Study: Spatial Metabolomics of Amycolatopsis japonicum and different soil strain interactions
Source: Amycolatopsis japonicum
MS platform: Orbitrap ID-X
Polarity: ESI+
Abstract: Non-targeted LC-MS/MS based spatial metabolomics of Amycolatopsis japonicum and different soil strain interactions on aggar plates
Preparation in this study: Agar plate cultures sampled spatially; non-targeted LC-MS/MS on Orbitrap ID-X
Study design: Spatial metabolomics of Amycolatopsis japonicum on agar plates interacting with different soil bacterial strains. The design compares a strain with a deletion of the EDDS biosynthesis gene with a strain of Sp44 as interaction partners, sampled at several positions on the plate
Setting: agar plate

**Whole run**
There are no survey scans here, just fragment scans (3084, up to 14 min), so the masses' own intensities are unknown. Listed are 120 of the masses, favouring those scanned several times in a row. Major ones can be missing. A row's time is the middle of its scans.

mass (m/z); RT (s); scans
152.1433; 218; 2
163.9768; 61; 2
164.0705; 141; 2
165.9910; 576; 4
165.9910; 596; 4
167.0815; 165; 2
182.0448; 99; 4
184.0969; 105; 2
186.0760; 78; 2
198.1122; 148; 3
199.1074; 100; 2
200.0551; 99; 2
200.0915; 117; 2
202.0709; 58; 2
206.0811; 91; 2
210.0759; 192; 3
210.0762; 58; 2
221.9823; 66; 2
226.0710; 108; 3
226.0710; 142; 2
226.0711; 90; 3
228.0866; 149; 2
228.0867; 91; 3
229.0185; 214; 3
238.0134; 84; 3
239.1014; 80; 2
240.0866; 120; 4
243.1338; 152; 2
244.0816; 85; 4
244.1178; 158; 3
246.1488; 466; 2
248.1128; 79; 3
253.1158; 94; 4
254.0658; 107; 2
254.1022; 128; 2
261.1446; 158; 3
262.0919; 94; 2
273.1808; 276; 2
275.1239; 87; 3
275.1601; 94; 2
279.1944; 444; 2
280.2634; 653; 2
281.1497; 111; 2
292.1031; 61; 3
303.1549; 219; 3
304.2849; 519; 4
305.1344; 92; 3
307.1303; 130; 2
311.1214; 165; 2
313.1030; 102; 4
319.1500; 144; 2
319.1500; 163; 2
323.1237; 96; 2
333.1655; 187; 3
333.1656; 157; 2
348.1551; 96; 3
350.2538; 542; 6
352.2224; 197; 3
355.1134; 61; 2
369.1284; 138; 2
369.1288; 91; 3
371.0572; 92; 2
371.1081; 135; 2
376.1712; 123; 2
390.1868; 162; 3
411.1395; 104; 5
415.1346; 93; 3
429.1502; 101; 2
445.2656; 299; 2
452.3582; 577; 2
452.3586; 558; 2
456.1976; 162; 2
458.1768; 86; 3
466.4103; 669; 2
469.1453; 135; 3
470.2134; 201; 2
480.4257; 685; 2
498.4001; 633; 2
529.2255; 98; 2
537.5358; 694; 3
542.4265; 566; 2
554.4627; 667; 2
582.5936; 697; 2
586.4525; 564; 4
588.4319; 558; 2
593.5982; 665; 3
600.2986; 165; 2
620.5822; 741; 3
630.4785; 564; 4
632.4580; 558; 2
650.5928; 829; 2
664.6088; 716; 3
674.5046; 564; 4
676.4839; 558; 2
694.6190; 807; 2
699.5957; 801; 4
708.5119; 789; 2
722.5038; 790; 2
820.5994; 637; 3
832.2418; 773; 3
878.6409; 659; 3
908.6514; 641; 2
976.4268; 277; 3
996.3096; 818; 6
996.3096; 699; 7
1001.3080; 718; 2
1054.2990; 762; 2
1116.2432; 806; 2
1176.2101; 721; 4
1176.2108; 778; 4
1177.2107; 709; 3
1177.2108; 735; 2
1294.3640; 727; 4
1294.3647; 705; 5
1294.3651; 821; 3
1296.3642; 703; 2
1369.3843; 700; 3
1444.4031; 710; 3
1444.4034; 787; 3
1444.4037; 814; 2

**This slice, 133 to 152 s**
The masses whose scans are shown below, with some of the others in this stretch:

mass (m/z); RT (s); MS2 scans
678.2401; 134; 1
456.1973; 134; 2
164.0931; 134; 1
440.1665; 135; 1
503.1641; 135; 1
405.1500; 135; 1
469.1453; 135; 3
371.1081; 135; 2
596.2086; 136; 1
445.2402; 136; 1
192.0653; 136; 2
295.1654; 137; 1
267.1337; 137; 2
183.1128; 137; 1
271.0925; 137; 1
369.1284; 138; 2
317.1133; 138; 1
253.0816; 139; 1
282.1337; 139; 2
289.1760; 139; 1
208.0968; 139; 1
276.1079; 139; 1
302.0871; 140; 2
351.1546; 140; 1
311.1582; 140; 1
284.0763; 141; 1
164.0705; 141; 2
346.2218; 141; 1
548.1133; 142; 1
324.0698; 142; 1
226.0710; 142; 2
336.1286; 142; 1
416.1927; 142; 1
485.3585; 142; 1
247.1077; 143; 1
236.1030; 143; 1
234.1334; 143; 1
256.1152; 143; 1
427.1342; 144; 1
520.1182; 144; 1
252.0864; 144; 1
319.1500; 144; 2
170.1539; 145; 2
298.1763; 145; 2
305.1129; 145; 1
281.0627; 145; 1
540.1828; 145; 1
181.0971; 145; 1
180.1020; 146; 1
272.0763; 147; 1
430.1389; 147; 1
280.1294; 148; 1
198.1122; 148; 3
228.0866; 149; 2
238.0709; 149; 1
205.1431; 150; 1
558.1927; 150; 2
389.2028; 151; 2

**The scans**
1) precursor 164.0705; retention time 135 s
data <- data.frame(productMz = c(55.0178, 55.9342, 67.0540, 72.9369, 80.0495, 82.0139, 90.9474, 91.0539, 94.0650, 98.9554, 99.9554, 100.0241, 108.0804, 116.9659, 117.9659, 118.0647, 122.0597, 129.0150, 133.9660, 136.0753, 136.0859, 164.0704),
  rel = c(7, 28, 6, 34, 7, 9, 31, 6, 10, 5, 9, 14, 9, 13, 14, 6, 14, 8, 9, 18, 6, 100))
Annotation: Ion formula C9H10NO2+; adduct and structure open. A better scan would help confirm this.

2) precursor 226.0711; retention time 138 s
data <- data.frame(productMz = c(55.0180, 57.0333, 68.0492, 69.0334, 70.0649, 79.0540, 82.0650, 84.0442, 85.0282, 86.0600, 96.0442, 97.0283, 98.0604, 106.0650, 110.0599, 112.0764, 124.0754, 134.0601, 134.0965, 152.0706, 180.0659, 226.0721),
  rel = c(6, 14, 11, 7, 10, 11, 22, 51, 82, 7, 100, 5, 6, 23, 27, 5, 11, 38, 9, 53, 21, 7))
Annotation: Ion formula C10H12NO5+; adduct and structure open. Estimated probability 0.99.
Peak assignments: 226.0721 C10H12NO5+ precursor; 180.0659 C9H10NO3+; 152.0706 C8H10NO2+; 134.0601 C8H8NO+; 124.0754 C7H10NO+; 112.0764 C6H10NO+; 110.0599 C6H8NO+; 106.0650 C7H8N+; 98.0604 C5H8NO+; 97.0283 C5H5O2+; 96.0442 C5H6NO+; 86.0600 C4H8NO+; 85.0282 C4H5O2+; 84.0442 C4H6NO+; 82.0650 C5H8N+; 79.0540 C6H7+; 70.0649 C4H8N+; 69.0334 C4H5O+; 68.0492 C4H6N+; 57.0333 C3H5O+; 55.0180 C3H3O+

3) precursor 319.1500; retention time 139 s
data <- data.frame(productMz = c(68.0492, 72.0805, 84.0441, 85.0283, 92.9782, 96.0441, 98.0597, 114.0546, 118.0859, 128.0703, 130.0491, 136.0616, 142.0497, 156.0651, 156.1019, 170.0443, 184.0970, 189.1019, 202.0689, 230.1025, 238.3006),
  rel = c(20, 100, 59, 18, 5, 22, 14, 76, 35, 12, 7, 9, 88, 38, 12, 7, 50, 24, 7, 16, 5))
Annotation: Likely formula C13H22N2O7 ([M+H]+, ion C13H23N2O7+). Estimated probability 0.98.
Peak assignments: 230.1025 C10H16NO5+; 189.1019 C11H13N2O+; 184.0970 C9H14NO3+; 170.0443 C7H8NO4+; 156.1019 C8H14NO2+; 156.0651 C7H10NO3+; 142.0497 C6H8NO3+; 130.0491 C5H8NO3+; 128.0703 C6H10NO2+; 118.0859 C5H12NO2+; 114.0546 C5H8NO2+; 98.0597 C5H8NO+; 96.0441 C5H6NO+; 85.0283 C4H5O2+; 84.0441 C4H6NO+; 72.0805 C4H10N+; 68.0492 C4H6N+

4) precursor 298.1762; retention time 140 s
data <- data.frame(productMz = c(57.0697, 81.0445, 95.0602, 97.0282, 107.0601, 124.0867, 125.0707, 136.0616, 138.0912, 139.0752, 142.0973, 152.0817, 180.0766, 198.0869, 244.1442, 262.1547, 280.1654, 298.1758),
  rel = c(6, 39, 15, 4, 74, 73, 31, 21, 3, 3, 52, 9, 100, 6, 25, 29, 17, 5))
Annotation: Likely formula C14H23N3O4 ([M+H]+, ion C14H24N3O4+). Estimated probability 0.76.
Peak assignments: 298.1758 C14H24N3O4+ precursor; 280.1654 C14H22N3O3+; 262.1547 C14H20N3O2+; 244.1442 C14H18N3O+; 198.0869 C8H12N3O3+; 180.0766 C8H10N3O2+; 152.0817 C7H10N3O+; 142.0973 C6H12N3O+; 125.0707 C6H9N2O+; 124.0867 C6H10N3+; 107.0601 C6H7N2+; 97.0282 C5H5O2+; 95.0602 C5H7N2+; 81.0445 C4H5N2+; 57.0697 C4H9+

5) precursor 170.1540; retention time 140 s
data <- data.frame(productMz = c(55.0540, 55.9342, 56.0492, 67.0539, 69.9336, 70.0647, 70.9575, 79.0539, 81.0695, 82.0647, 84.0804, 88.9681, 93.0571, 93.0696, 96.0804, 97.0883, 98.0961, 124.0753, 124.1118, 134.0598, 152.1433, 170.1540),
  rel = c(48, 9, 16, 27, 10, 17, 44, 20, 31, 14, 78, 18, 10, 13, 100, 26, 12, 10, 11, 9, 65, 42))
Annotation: Likely formula C10H19NO ([M+H]+, ion C10H20NO+). Estimated probability 0.94.
Chance of each structure for C10H19NO [M+H]+: Lupinine, OCC1CCCN2CCCCC12 14%; none of these 86%
Peak assignments: 170.1540 C10H20NO+ precursor; 152.1433 C10H18N+; 124.1118 C8H14N+; 98.0961 C6H12N+; 96.0804 C6H10N+; 93.0696 C7H9+; 84.0804 C5H10N+; 82.0647 C5H8N+; 81.0695 C6H9+; 79.0539 C6H7+; 70.0647 C4H8N+; 67.0539 C5H7+; 56.0492 C3H6N+; 55.0540 C4H7+

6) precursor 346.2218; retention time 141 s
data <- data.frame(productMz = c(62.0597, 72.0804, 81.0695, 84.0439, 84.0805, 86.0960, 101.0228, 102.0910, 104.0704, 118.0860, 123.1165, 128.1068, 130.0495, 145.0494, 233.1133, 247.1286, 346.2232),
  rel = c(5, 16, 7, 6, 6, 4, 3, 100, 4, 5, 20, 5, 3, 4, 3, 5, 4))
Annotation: Likely formula C17H31NO6 ([M+H]+, ion C17H32NO6+). Estimated probability 0.95.
Chance of each structure for C17H31NO6 [M+H]+: CC1(C)CC(OC(=O)CCC(=O)OCCO)CC(C)(C)N1CCO (in silico) 16%; CC1(C)CC(OCCOC(=O)CCC(=O)O)CC(C)(C)N1CCO (in silico) 5%; none of these 79%
Peak assignments: 346.2232 C17H32NO6+ precursor; 145.0494 C6H9O4+; 128.1068 C7H14NO+; 123.1165 C9H15+; 118.0860 C5H12NO2+; 102.0910 C5H12NO+; 84.0805 C5H10N+; 84.0439 C4H6NO+; 81.0695 C6H9+; 72.0804 C4H10N+; 62.0597 C2H8NO+

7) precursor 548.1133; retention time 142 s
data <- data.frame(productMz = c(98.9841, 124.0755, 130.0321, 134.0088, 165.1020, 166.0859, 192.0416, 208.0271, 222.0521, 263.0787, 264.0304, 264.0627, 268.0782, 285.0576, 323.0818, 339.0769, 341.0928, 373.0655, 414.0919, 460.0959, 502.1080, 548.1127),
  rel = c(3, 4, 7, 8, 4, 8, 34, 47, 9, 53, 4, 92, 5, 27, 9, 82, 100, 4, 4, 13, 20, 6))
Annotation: Precursor loses CH2O2 to 502.1080. Ranked ion formulas (unconfirmed): C30H23NNaO6S+ 0.11.

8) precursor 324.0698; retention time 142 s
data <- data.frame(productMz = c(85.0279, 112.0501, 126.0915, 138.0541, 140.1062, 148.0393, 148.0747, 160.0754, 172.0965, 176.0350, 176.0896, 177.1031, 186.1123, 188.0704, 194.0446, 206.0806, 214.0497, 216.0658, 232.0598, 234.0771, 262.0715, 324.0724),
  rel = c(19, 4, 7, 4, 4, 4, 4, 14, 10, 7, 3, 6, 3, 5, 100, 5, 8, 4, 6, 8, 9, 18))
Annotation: Likely formula C14H13NO8 ([M+H]+, ion C14H14NO8+). Estimated probability 0.86.
Chance of each structure for C14H13NO8 [M+H]+: O=C(O)CCC(C(=O)O)N1Cc2c(C(=O)O)cc(O)cc2C1=O (in silico) 21%; none of these 79%
Peak assignments: 324.0724 C14H14NO8+ precursor; 262.0715 C13H12NO5+; 232.0598 C12H10NO4+; 216.0658 C12H10NO3+; 214.0497 C12H8NO3+; 206.0806 C11H12NO3+; 194.0446 C9H8NO4+; 188.0704 C11H10NO2+; 160.0754 C10H10NO+; 148.0747 C9H10NO+; 148.0393 C8H6NO2+; 85.0279 C4H5O2+

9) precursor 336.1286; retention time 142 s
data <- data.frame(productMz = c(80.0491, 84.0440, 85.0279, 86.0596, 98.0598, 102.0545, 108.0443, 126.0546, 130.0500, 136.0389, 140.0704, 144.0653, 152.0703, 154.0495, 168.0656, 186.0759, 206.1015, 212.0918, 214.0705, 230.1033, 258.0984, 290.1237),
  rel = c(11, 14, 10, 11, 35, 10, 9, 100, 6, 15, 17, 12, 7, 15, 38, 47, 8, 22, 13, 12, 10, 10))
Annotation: Ion formula C13H22NO9+; adduct and structure open. Estimated probability 1.00. Likely class: Carboxylic acids and derivatives.
Peak assignments: 290.1237 C12H20NO7+; 214.0705 C9H12NO5+; 212.0918 C10H14NO4+; 206.1015 C8H16NO5+; 186.0759 C8H12NO4+; 168.0656 C8H10NO3+; 154.0495 C7H8NO3+; 152.0703 C8H10NO2+; 144.0653 C6H10NO3+; 140.0704 C7H10NO2+; 136.0389 C7H6NO2+; 130.0500 C5H8NO3+; 126.0546 C6H8NO2+; 108.0443 C6H6NO+; 102.0545 C4H8NO2+; 98.0598 C5H8NO+; 86.0596 C4H8NO+; 85.0279 C4H5O2+; 84.0440 C4H6NO+; 80.0491 C5H6N+

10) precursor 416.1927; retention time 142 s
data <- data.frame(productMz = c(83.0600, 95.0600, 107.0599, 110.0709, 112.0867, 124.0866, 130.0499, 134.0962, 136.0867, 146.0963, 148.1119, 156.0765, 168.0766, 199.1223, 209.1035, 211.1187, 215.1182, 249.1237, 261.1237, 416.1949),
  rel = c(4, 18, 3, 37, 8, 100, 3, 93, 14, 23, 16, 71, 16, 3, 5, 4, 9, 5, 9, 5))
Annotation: Likely formula C20H25N5O5 ([M+H]+, ion C20H26N5O5+). Estimated probability 0.73. Likely class: Carboxylic acids and derivatives.
Peak assignments: 416.1949 C20H26N5O5+ precursor; 261.1237 C14H17N2O3+; 249.1237 C13H17N2O3+; 215.1182 C13H15N2O+; 211.1187 C9H15N4O2+; 209.1035 C9H13N4O2+; 168.0766 C7H10N3O2+; 156.0765 C6H10N3O2+; 148.1119 C10H14N+; 146.0963 C10H12N+; 136.0867 C7H10N3+; 134.0962 C9H12N+; 124.0866 C6H10N3+; 112.0867 C5H10N3+; 110.0709 C5H8N3+; 95.0600 C5H7N2+

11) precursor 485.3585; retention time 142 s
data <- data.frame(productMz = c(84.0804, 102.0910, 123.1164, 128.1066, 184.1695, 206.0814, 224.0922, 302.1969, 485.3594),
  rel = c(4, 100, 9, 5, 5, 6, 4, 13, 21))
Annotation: Likely CC1(C)CC(OC(=O)CCC(=O)OC2CC(C)(C)N(CCO)C(C)(C)C2)CC(C)(C)N1CCO (C26H48N2O6, [M+H]+). Estimated probability 0.72.
Chance of each structure for C26H48N2O6 [M+H]+: CC1(C)CC(OC(=O)CCC(=O)OC2CC(C)(C)N(CCO)C(C)(C)C2)CC(C)(C)N1CCO 72%; CCON1C(C)(C)CC(OC(=O)CCC(=O)OC2CC(C)(C)N(OCC)C(C)(C)C2)CC1(C)C 4%; none of these 24%
Peak assignments: 485.3594 C26H49N2O6+ precursor; 224.0922 C11H14NO4+; 206.0814 C11H12NO3+; 184.1695 C11H22NO+ (*C1CC(C)(C)N(CCO)C(C)(C)C1); 128.1066 C7H14NO+; 123.1164 C9H15+; 102.0910 C5H12NO+; 84.0804 C5H10N+ tetrahydropyridinium (piperidine type)

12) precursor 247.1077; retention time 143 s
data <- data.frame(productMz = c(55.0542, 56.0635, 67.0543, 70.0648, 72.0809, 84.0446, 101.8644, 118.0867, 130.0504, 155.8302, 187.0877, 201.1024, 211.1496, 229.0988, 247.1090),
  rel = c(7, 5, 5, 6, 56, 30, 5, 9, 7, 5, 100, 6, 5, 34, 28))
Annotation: Likely formula C13H14N2O3 ([M+H]+, ion C13H15N2O3+).

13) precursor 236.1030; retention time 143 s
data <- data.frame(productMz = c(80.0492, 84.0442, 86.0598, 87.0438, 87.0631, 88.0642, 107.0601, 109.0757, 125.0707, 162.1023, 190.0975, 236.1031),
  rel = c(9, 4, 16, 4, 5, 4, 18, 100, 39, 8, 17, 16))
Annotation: Likely formula C11H13N3O3 ([M+H]+, ion C11H14N3O3+). Estimated probability 0.75.
Chance of each structure for C11H13N3O3 [M+H]+: Cc1cnc(CN2C(=O)CCC2C(=O)O)cn1 (in silico) 14%; Cc1nccnc1CN1C(=O)CCC1C(=O)O (in silico) 3%; none of these 83%
Peak assignments: 236.1031 C11H14N3O3+ precursor; 190.0975 C10H12N3O+; 162.1023 C9H12N3+; 125.0707 C6H9N2O+; 109.0757 C6H9N2+; 107.0601 C6H7N2+; 86.0598 C4H8NO+; 80.0492 C5H6N+

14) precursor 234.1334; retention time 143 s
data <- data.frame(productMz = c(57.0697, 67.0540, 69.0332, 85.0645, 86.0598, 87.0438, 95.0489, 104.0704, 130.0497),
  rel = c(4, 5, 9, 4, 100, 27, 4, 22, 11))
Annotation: [M+H]+ of Hopantenic acid (C10H19NO5); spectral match. CC(C)(CO)C(O)C(=O)NCCCC(=O)O. Class: Organic acids and derivatives > Carboxylic acids and derivatives.
Peak assignments: 130.0497 C5H8NO3+ (*C(=O)NCCCC(=O)O); 104.0704 C4H10NO2+ (*NCCCC(=O)O); 95.0489 C6H7O+; 87.0438 C4H7O2+ (*CCCC(=O)O); 86.0598 C4H8NO+; 85.0645 C5H9O+; 69.0332 C4H5O+; 67.0540 C5H7+; 57.0697 C4H9+

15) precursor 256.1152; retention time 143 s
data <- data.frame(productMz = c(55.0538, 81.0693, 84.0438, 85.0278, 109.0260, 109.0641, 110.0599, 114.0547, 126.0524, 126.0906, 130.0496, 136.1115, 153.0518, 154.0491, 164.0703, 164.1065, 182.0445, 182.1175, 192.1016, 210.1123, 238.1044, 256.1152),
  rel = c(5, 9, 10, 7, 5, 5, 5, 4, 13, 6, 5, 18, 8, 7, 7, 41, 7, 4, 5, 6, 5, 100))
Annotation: Appears at about the same time as scan 14, and together they fit one molecule, C10H19NO5, as [M+H]+ there and [M+Na]+ here. Likely Hopantenic acid, CC(C)(CO)C(O)C(=O)NCCCC(=O)O (C10H19NO5, [M+Na]+). Another ion of the same compound would help confirm this. Estimated probability 0.72.
Peak assignments: 256.1152 C10H19NNaO5+ precursor; 238.1044 C10H17NNaO4+; 182.1175 C10H16NO2+; 164.1065 C10H14NO+; 164.0703 C9H10NO2+; 154.0491 C7H8NO3+; 153.0518 C6H10NaO3+; 136.1115 C9H14N+; 130.0496 C5H8NO3+ (*C(=O)NCCCC(=O)O); 126.0906 C7H12NO+; 126.0524 C4H9NNaO2+; 114.0547 C5H8NO2+; 110.0599 C6H8NO+; 109.0641 C7H9O+; 109.0260 C4H6NaO2+; 85.0278 C4H5O2+; 84.0438 C4H6NO+; 81.0693 C6H9+; 55.0538 C4H7+

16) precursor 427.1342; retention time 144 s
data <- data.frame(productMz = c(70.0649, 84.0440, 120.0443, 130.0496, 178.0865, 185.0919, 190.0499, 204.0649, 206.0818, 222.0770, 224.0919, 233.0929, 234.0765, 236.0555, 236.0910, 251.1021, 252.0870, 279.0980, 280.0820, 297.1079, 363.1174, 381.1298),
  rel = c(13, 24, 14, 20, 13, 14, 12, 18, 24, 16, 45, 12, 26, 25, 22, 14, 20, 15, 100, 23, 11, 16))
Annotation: Likely formula C18H22N2O10 ([M+H]+, ion C18H23N2O10+). Estimated probability 0.87. Likely class: Carboxylic acids and derivatives.
Peak assignments: 381.1298 C17H21N2O8+; 363.1174 C17H19N2O7+; 297.1079 C13H17N2O6+; 280.0820 C13H14NO6+; 279.0980 C13H15N2O5+; 252.0870 C12H14NO5+; 251.1021 C12H15N2O4+; 236.0910 C12H14NO4+; 236.0555 C11H10NO5+; 234.0765 C12H12NO4+; 224.0919 C11H14NO4+; 206.0818 C11H12NO3+; 204.0649 C11H10NO3+; 190.0499 C10H8NO3+; 185.0919 C8H13N2O3+; 178.0865 C10H12NO2+; 130.0496 C5H8NO3+; 120.0443 C7H6NO+; 84.0440 C4H6NO+; 70.0649 C4H8N+

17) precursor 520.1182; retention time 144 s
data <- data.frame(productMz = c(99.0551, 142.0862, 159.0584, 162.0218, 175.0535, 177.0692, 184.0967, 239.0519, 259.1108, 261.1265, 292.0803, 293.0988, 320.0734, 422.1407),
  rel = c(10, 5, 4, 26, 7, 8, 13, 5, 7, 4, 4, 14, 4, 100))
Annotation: Precursor loses H3PO4 to 422.1407. Low-mass fragments fit 142.0862 C7H12NO2+, 99.0551 C4H7N2O+.

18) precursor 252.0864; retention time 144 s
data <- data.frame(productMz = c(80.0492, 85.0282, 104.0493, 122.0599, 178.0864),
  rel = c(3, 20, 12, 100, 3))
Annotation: Ion formula C12H14NO5+; adduct and structure open. Estimated probability 0.98.
Peak assignments: 122.0599 C7H8NO+; 104.0493 C7H6N+; 85.0282 C4H5O2+

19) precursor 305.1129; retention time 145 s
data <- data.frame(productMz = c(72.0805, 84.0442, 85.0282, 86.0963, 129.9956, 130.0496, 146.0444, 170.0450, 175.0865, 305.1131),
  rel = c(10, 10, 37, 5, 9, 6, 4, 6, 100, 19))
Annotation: Best formula C15H16N2O5 as [M+H]+; not identified further.
Peak assignments: 305.1131 C15H17N2O5+ precursor; 175.0865 C10H11N2O+; 170.0450 C7H8NO4+; 130.0496 C5H8NO3+; 86.0963 C5H12N+; 85.0282 C4H5O2+; 84.0442 C4H6NO+; 72.0805 C4H10N+

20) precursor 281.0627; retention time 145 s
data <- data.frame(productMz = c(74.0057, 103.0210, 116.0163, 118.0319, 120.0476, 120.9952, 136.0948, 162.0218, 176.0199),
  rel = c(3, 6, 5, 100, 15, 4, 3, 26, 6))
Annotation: Likely formula C9H16N2O4S2 ([M+H]+, ion C9H17N2O4S2+). Estimated probability 1.00. Likely class: Carboxylic acids and derivatives.
Chance of each structure for C9H16N2O4S2 [M+H]+: 2-acetamido-3-(2-acetamidoethyldisulfanyl)propanoic acid, CC(=O)NCCSSCC(NC(C)=O)C(=O)O (in silico) 15%; none of these 85%
Peak assignments: 176.0199 C6H10NOS2+; 162.0218 C5H8NO3S+; 120.0476 C4H10NOS+; 118.0319 C4H8NOS+; 116.0163 C4H6NOS+; 103.0210 C4H7OS+

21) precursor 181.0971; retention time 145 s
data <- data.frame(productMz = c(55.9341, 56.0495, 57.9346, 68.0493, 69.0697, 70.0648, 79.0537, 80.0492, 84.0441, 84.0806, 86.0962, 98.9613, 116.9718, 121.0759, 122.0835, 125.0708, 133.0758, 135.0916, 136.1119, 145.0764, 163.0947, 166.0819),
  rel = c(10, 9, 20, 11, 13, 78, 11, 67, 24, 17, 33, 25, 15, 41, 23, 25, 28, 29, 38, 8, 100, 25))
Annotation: Precursor loses CH2O2 to 135.0916, C2H4O2 to 121.0759. Low-mass fragments fit 135.0916 C8H11N2+, 133.0758 C8H9N2+, 125.0708 C6H9N2O+, 121.0759 C7H9N2+, 86.0962 C5H12N+, 84.0806 C5H10N+, 84.0441 C4H6NO+, 80.0492 C5H6N+, 79.0537 C6H7+, 70.0648 C4H8N+, 69.0697 C5H9+, 68.0493 C4H6N+, 56.0495 C3H6N+. Often a marker: 86.0962 (leucine or isoleucine immonium), 84.0806 (lysine or pipecolate immonium), 84.0441 (glutamate or glutamine fragment); isomers are possible.

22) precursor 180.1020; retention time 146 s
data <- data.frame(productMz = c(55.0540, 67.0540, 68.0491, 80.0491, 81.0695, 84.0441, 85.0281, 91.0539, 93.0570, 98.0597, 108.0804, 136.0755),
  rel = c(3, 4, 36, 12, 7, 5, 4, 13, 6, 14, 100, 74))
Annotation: Ion formula C10H14NO2+; adduct and structure open. Estimated probability 0.99.
Peak assignments: 136.0755 C8H10NO+; 108.0804 C7H10N+; 98.0597 C5H8NO+; 91.0539 C7H7+; 84.0441 C4H6NO+; 81.0695 C6H9+; 80.0491 C5H6N+; 68.0491 C4H6N+

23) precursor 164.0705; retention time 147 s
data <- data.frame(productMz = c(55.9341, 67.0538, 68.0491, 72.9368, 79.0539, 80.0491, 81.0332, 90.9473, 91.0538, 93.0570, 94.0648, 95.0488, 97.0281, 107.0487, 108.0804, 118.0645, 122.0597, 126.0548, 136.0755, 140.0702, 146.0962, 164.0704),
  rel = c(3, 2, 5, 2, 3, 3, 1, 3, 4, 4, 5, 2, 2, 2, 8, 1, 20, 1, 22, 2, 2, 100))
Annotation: Ion formula C9H10NO2+; adduct and structure open. Estimated probability 1.00.
Peak assignments: 164.0704 C9H10NO2+ precursor; 136.0755 C8H10NO+; 126.0548 C6H8NO2+; 122.0597 C7H8NO+; 118.0645 C8H8N+; 108.0804 C7H10N+; 107.0487 C7H7O+; 97.0281 C5H5O2+; 95.0488 C6H7O+; 94.0648 C6H8N+; 93.0570 C6H7N+•; 91.0538 C7H7+; 81.0332 C5H5O+; 80.0491 C5H6N+; 79.0539 C6H7+; 68.0491 C4H6N+; 67.0538 C5H7+

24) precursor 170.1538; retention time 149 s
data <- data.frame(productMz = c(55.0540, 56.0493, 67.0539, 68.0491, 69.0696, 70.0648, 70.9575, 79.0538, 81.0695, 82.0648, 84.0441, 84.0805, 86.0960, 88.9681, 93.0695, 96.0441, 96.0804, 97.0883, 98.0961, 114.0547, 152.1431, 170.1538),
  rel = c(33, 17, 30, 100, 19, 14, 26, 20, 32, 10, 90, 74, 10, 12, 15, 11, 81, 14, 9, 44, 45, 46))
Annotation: Ion formula C10H20NO+; adduct and structure open. Estimated probability 1.00.
Peak assignments: 170.1538 C10H20NO+ precursor; 152.1431 C10H18N+; 98.0961 C6H12N+; 96.0804 C6H10N+; 93.0695 C7H9+; 86.0960 C5H12N+; 84.0805 C5H10N+; 84.0441 C4H6NO+; 82.0648 C5H8N+; 81.0695 C6H9+; 79.0538 C6H7+; 70.0648 C4H8N+; 69.0696 C5H9+; 68.0491 C4H6N+; 67.0539 C5H7+; 56.0493 C3H6N+; 55.0540 C4H7+

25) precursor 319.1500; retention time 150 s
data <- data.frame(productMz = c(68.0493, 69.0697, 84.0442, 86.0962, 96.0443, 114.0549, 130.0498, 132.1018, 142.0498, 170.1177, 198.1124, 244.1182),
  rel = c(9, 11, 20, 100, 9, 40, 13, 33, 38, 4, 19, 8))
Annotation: Likely formula C13H22N2O7 ([M+H]+, ion C13H23N2O7+). Estimated probability 1.00. Likely class: Carboxylic acids and derivatives.
Peak assignments: 244.1182 C11H18NO5+; 198.1124 C10H16NO3+; 142.0498 C6H8NO3+; 132.1018 C6H14NO2+; 130.0498 C5H8NO3+; 114.0549 C5H8NO2+; 96.0443 C5H6NO+; 86.0962 C5H12N+; 84.0442 C4H6NO+; 69.0697 C5H9+; 68.0493 C4H6N+

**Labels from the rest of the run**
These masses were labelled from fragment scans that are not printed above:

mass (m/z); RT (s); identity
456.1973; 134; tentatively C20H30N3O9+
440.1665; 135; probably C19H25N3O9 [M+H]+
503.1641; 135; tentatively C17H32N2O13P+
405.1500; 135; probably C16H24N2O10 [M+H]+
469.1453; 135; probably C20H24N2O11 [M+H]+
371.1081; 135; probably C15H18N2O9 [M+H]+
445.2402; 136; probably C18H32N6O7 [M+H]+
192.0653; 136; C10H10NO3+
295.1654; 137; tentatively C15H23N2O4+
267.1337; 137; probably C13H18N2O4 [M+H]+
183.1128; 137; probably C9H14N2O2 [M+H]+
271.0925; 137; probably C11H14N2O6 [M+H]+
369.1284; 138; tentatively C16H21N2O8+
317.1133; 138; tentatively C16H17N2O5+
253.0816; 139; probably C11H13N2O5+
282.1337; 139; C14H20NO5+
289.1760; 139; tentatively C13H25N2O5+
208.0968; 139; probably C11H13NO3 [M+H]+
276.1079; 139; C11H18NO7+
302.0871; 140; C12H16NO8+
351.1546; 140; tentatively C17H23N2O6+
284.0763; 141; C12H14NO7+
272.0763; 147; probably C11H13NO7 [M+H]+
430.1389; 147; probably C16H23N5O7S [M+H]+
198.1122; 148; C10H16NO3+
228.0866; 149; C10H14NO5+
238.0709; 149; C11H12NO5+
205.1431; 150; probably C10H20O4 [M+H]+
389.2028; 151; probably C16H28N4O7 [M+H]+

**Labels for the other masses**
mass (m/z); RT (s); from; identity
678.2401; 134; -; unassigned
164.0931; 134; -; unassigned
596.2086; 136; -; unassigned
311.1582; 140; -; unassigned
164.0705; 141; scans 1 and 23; probably C9H10NO2+
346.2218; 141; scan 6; probably C17H31NO6 [M+H]+
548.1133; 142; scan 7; unassigned
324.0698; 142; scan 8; probably C14H13NO8 [M+H]+
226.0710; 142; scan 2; C10H12NO5+
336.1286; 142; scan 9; C13H22NO9+
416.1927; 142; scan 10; probably C20H25N5O5 [M+H]+
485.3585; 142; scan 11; likely CC1(C)CC(OC(=O)CCC(=O)OC2CC(C)(C)N(CCO)C(C)(C)C2)CC(C)(C)N1CCO, C26H48N2O6 [M+H]+, usually a lab contaminant
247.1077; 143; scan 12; probably C13H14N2O3 [M+H]+
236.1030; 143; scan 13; probably C11H13N3O3 [M+H]+
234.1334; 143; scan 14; putatively Hopantenic acid, C10H19NO5 [M+H]+
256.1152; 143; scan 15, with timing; probably [M+Na]+ of the molecule that gives 234.1334 (putatively Hopantenic acid)
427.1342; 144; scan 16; probably C18H22N2O10 [M+H]+
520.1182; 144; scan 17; unassigned
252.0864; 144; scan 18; C12H14NO5+
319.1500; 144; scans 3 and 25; probably C13H22N2O7 [M+H]+
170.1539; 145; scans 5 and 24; probably C10H19NO [M+H]+
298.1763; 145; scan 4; probably C14H23N3O4 [M+H]+
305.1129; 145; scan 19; probably C15H16N2O5 [M+H]+
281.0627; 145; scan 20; probably C9H16N2O4S2 [M+H]+
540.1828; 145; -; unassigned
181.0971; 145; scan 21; unassigned
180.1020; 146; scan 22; C10H14NO2+
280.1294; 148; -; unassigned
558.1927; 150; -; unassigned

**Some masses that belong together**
- At 143 s, 2 masses probably come from one molecule, putatively Hopantenic acid (C10H19NO5): 234.1334 [M+H]+ and 256.1152 [M+Na]+.